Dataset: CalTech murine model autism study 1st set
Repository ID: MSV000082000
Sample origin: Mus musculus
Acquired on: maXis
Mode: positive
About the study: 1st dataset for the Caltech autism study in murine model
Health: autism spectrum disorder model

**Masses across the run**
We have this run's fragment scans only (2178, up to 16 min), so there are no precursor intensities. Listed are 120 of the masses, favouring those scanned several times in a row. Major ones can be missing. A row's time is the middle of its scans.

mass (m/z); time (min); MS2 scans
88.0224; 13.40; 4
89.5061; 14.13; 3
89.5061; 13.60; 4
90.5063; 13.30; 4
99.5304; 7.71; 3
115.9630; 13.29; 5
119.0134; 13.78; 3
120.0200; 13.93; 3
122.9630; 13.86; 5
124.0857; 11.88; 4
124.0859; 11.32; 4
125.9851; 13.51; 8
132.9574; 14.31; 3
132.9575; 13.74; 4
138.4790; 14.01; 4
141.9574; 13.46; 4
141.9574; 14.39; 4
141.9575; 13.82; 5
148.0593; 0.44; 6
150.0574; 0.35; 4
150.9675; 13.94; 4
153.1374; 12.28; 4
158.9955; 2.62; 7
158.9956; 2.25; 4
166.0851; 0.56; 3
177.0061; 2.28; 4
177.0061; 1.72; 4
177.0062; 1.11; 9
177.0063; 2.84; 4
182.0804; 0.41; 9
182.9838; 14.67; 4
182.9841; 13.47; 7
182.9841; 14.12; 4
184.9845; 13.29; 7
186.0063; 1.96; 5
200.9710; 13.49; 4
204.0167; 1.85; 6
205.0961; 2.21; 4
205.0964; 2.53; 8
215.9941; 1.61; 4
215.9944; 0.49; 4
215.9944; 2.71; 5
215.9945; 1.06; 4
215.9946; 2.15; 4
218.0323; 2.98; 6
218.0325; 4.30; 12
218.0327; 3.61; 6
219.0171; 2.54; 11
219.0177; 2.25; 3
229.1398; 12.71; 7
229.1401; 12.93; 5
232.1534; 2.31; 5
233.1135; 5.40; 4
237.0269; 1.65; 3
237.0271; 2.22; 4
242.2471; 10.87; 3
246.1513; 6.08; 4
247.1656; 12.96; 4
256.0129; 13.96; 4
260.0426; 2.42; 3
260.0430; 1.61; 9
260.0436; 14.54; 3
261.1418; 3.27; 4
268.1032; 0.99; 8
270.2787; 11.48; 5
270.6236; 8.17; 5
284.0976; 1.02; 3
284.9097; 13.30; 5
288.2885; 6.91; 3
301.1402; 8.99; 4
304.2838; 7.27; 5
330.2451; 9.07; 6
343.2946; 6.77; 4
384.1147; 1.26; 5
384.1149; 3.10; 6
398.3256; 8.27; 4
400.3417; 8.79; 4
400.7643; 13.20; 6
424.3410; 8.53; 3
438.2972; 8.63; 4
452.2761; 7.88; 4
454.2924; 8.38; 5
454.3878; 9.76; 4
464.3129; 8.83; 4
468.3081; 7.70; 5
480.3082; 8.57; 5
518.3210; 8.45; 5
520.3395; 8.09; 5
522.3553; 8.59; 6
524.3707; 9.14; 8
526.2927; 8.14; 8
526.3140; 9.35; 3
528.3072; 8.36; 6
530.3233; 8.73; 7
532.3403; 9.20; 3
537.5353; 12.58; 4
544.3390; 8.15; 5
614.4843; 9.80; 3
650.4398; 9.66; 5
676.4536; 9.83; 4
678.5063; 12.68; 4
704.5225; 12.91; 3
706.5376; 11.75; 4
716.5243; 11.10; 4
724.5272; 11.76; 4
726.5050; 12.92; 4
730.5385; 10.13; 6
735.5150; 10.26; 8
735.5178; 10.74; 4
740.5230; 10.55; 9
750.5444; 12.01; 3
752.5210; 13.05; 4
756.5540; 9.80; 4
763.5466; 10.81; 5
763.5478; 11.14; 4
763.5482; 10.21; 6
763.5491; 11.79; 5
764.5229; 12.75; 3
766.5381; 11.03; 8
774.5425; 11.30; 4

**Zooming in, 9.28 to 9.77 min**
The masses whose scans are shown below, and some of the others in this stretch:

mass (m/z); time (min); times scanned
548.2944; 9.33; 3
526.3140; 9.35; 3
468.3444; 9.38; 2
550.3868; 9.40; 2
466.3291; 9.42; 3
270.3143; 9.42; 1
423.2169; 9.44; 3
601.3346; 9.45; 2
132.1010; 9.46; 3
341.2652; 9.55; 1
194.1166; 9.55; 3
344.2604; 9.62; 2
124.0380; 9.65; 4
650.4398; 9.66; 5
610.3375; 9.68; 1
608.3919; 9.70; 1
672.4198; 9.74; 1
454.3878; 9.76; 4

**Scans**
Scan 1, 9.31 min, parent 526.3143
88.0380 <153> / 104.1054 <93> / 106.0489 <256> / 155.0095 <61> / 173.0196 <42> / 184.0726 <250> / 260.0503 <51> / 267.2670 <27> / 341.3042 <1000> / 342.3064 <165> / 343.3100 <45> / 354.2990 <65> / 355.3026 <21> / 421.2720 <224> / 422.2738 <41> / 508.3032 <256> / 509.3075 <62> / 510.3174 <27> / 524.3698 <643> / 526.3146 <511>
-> Lipid LPS 18:0 (C24H48NO9P, [M+H]+); chains and positions are not fixed.
Peak formulas, by exact mass: 88.0380: C3H6NO2+; 104.1054: C5H14NO+; 106.0489: C3H8NO3+; 155.0095: C3H8O5P+; 173.0196: C3H10O6P+; 184.0726: C5H15NO4P+; 260.0503: C6H15NO8P+; 341.3042: C21H41O3+; 354.2990: C21H40NO3+; 421.2720: C21H42O6P+; 508.3032: C24H47NO8P+; 526.3146: C24H49NO9P+ precursor

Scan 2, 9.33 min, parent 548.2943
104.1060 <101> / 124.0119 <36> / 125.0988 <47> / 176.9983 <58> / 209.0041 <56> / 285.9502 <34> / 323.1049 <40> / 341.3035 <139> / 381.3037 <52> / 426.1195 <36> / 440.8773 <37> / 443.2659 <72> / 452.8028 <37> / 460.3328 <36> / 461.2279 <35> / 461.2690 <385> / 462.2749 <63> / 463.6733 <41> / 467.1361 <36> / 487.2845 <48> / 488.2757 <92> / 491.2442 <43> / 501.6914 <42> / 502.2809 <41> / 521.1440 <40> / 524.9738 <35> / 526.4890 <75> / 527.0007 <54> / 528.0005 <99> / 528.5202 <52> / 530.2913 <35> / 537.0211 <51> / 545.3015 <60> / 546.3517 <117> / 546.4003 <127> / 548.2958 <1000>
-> Comes out with scan 1, and together they fit one molecule, C24H48NO9P, as [M+H]+ there and [M+Na]+ here. The ion is then C24H48NNaO9P+.

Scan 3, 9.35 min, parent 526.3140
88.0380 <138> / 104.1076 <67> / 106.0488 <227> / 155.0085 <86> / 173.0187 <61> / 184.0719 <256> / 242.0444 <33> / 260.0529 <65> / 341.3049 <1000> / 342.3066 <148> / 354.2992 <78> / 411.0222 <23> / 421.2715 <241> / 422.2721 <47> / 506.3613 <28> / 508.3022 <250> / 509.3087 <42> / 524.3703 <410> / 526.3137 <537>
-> Lipid LPS 18:0 (C24H48NO9P, [M+H]+); chains and positions are not fixed.
Peak formulas, by exact mass: 88.0380: C3H6NO2+; 104.1076: C5H14NO+; 106.0488: C3H8NO3+; 155.0085: C3H8O5P+; 173.0187: C3H10O6P+; 184.0719: C5H15NO4P+; 341.3049: C21H41O3+; 354.2992: C21H40NO3+; 421.2715: C21H42O6P+; 508.3022: C24H47NO8P+; 526.3137: C24H49NO9P+ precursor

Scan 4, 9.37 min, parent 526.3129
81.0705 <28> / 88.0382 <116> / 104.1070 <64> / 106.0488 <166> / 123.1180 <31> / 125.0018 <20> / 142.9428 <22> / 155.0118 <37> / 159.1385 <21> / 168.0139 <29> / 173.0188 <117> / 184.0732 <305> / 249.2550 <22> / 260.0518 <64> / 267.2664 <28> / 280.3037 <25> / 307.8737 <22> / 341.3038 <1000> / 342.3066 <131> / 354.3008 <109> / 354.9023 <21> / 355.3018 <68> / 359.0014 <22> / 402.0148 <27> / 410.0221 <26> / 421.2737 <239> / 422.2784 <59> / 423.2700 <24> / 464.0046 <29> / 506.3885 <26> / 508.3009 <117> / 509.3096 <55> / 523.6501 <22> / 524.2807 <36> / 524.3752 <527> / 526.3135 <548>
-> Lipid LPS 18:0 (C24H48NO9P, [M+H]+); chains and positions are not fixed.
Peak formulas, by exact mass: 88.0382: C3H6NO2+; 104.1070: C5H14NO+; 106.0488: C3H8NO3+; 173.0188: C3H10O6P+; 184.0732: C5H15NO4P+; 260.0518: C6H15NO8P+; 341.3038: C21H41O3+; 354.3008: C21H40NO3+; 508.3009: C24H47NO8P+; 526.3135: C24H49NO9P+ precursor

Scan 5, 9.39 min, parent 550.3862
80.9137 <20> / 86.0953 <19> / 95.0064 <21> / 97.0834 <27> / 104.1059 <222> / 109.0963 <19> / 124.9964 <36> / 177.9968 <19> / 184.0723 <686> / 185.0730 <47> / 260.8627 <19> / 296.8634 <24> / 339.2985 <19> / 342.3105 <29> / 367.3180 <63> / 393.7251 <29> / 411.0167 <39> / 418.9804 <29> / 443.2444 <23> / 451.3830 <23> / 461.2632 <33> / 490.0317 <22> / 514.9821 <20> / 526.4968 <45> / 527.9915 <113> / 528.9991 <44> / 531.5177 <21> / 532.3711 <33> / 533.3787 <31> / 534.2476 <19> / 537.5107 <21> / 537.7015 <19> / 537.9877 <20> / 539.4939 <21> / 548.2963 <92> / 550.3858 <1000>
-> Fragments are those of a lysophosphatidylcholine. Mass fits LPC 20:1, C28H56NO7P, as [M+H]+.
Peak formulas, by exact mass: 104.1059: C5H14NO+; 184.0723: C5H15NO4P+; 367.3180: C23H43O3+; 532.3711: C28H55NO6P+; 550.3858: C28H57NO7P+ precursor

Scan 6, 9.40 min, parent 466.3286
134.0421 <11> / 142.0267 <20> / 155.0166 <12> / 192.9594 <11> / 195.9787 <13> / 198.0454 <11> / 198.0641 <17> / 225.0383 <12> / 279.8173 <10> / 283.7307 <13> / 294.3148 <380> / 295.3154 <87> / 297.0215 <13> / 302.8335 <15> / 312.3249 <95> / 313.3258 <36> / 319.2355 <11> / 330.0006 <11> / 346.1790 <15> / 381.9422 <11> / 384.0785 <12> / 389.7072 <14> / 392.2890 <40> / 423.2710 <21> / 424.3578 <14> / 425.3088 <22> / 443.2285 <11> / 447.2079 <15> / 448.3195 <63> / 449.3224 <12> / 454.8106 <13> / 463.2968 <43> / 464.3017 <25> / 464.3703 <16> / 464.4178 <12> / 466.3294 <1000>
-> Tentatively the lipid LPE O-18:1 (C23H48NO6P, [M+H]+). This scan alone may not settle the call.
Peak formulas, by exact mass: 142.0267: C2H9NO4P+; 294.3148: C20H40N+; 312.3249: C20H42NO+; 392.2890: C20H43NO4P+; 448.3195: C23H47NO5P+; 466.3294: C23H49NO6P+ precursor

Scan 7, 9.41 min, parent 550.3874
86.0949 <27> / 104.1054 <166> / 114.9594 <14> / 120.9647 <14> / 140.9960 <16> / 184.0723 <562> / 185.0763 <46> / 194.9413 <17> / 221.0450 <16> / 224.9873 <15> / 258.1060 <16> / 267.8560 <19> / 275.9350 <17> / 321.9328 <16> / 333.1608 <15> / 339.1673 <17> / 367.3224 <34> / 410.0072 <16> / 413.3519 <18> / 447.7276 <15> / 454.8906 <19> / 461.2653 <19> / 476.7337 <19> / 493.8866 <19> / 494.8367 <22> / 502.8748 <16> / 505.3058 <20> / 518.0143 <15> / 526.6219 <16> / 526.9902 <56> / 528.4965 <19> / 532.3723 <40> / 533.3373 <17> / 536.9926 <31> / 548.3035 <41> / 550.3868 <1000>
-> [M+H]+ of LPC 20:1, C28H56NO7P (rule-based lipid annotation).
Peak formulas, by exact mass: 86.0949: C5H12N+; 104.1054: C5H14NO+; 184.0723: C5H15NO4P+; 532.3723: C28H55NO6P+; 550.3868: C28H57NO7P+ precursor

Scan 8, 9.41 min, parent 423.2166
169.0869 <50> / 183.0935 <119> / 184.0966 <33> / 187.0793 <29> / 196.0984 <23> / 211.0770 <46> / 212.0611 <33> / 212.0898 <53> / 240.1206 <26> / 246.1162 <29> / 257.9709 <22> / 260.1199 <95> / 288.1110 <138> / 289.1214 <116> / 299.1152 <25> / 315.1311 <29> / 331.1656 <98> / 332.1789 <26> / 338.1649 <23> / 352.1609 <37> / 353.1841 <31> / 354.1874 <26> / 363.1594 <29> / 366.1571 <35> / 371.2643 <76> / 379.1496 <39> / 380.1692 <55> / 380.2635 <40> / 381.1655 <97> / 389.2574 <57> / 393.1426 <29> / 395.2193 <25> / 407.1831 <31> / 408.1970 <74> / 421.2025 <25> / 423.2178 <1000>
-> Mass differences fit CO to 395.2193.

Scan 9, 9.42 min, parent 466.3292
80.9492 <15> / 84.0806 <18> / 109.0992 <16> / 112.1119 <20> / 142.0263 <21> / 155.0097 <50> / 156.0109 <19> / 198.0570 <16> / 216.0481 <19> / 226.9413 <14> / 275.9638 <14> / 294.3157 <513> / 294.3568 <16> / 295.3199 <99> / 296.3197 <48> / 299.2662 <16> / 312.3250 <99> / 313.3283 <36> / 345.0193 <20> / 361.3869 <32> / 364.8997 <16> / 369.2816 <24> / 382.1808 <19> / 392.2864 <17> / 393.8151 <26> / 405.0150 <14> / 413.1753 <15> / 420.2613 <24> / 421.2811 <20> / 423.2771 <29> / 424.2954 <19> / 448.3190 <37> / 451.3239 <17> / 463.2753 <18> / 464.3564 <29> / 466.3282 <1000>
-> C23H49NO6P+; most likely C23H48NO6P as [M+H]+. No structure assigned. Likely class: Glycerophospholipids.
Chance of each structure for C23H48NO6P [M+H]+: CCCCCCCCC=CCCCCCCCCNCCOP(=O)(O)OCC(O)CO (in silico): 9%; other: 91%
Peak formulas, by exact mass: 142.0263: C2H9NO4P+; 155.0097: C3H8O5P+; 294.3157: C20H40N+; 312.3250: C20H42NO+; 448.3190: C23H47NO5P+; 466.3282: C23H49NO6P+ precursor

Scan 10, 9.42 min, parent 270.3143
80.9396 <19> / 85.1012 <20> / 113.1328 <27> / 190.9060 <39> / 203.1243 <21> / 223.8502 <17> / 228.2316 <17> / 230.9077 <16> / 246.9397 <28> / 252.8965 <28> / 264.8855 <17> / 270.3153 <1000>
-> Tentative composition C18H40N+.

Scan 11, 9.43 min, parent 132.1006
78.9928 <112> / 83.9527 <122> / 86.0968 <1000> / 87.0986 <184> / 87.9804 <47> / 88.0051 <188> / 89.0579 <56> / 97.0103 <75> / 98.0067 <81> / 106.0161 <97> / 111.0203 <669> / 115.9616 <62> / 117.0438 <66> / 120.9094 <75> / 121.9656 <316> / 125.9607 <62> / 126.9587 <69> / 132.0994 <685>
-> No confident match or formula.

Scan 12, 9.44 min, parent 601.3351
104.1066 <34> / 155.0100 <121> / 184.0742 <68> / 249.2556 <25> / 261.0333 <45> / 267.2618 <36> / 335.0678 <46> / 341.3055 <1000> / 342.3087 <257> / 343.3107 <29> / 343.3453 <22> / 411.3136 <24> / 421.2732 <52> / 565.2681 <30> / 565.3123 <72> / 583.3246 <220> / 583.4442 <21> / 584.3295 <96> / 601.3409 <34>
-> Lipid LPI 18:0 (C27H53O12P, [M+H]+); chains and positions are not fixed.
Peak formulas, by exact mass: 155.0100: C3H8O5P+; 341.3055: C21H41O3+; 565.3123: C27H50O10P+; 583.3246: C27H52O11P+

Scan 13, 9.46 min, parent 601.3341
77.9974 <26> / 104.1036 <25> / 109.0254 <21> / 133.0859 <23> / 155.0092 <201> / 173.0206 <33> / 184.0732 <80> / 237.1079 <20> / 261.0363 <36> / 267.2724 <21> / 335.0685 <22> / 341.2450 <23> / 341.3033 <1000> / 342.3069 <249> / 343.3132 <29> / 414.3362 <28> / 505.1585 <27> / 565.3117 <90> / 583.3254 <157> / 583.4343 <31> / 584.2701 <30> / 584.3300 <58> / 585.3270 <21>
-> Probably LPI 18:0, C27H53O12P, as [M+H]+.
Peak formulas, by exact mass: 155.0092: C3H8O5P+; 341.3033: C21H41O3+; 565.3117: C27H50O10P+; 583.3254: C27H52O11P+

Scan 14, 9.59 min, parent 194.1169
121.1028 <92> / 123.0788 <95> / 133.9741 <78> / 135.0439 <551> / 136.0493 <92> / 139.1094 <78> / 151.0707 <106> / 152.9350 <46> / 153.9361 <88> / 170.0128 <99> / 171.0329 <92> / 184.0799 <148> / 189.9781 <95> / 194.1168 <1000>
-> Tentative composition C11H16NO2+.

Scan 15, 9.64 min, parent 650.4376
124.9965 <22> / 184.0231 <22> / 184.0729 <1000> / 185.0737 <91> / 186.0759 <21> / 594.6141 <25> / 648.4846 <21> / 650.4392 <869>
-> Tentatively the lipid PC 25:1;O (C33H64NO9P, [M+H]+). This scan alone may not settle the call.
Peak formulas, by exact mass: 184.0729: C5H15NO4P+; 650.4392: C33H65NO9P+ precursor

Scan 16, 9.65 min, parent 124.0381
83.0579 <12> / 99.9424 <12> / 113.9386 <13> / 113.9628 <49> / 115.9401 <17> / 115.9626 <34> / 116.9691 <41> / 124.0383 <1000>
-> Tentative composition C6H6NO2+. This scan alone may not settle the call.

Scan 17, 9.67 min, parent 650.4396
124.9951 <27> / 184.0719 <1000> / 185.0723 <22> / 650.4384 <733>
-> Ion formula C33H65NO9P+; adduct and structure open. Likely class: Glycerophospholipids.
Peak formulas, by exact mass: 184.0719: C5H15NO4P+; 650.4384: C33H65NO9P+ precursor

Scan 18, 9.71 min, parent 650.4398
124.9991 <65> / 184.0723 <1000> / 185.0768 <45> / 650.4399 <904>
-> Ion formula C33H65NO9P+; adduct and structure open. Likely class: Glycerophospholipids.
Peak formulas, by exact mass: 124.9991: C2H6O4P+; 184.0723: C5H15NO4P+; 650.4399: C33H65NO9P+ precursor

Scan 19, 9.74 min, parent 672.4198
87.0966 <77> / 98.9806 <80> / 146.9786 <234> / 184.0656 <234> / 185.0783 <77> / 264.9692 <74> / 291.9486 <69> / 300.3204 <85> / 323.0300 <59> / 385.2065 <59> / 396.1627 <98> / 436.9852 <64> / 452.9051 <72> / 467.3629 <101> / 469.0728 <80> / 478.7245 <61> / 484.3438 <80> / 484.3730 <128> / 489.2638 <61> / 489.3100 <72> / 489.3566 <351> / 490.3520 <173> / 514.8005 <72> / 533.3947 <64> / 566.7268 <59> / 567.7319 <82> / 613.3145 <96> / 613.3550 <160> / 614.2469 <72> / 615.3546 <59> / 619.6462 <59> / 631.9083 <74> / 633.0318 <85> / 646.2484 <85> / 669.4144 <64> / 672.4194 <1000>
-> Elutes with scan 15, and the two masses fit one molecule, C33H64NO9P, as [M+H]+ there and [M+Na]+ here. Tentatively the lipid PC 25:1;O (C33H64NO9P, [M+Na]+).

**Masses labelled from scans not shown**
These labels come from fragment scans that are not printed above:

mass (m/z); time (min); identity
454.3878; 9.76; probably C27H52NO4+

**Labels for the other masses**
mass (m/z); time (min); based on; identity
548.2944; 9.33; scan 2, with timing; probably [M+Na]+ of the molecule that gives 526.3140 (LPS 18:0)
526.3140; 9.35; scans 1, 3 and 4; LPS 18:0, C24H48NO9P [M+H]+
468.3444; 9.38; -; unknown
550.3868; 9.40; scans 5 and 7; LPC 20:1, C28H56NO7P [M+H]+
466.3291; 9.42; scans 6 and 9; tentatively LPE O-18:1, C23H48NO6P [M+H]+
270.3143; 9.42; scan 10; tentatively C18H40N+
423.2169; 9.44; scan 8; unknown
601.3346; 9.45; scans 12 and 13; LPI 18:0, C27H53O12P [M+H]+
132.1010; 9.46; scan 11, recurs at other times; unknown (perhaps background, or a peak's tail)
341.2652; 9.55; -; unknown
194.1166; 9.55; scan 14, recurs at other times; tentatively C11H16NO2+ (perhaps background, or a peak's tail)
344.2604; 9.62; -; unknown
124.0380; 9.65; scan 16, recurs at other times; tentatively C6H6NO2+ (perhaps background, or a peak's tail)
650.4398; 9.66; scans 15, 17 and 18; tentatively PC 25:1;O, C33H64NO9P [M+H]+
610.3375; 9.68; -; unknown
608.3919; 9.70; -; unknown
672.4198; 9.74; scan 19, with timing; probably [M+Na]+ of the molecule that gives 650.4398 (tentatively PC 25:1;O)

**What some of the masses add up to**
- At 9.35 min, 2 masses probably come from one molecule, LPS 18:0 (C24H48NO9P): 526.3140 [M+H]+ and 548.2944 [M+Na]+.
- At 9.66 min, 2 masses probably come from one molecule, tentatively PC 25:1;O (C33H64NO9P): 650.4398 [M+H]+ and 672.4198 [M+Na]+.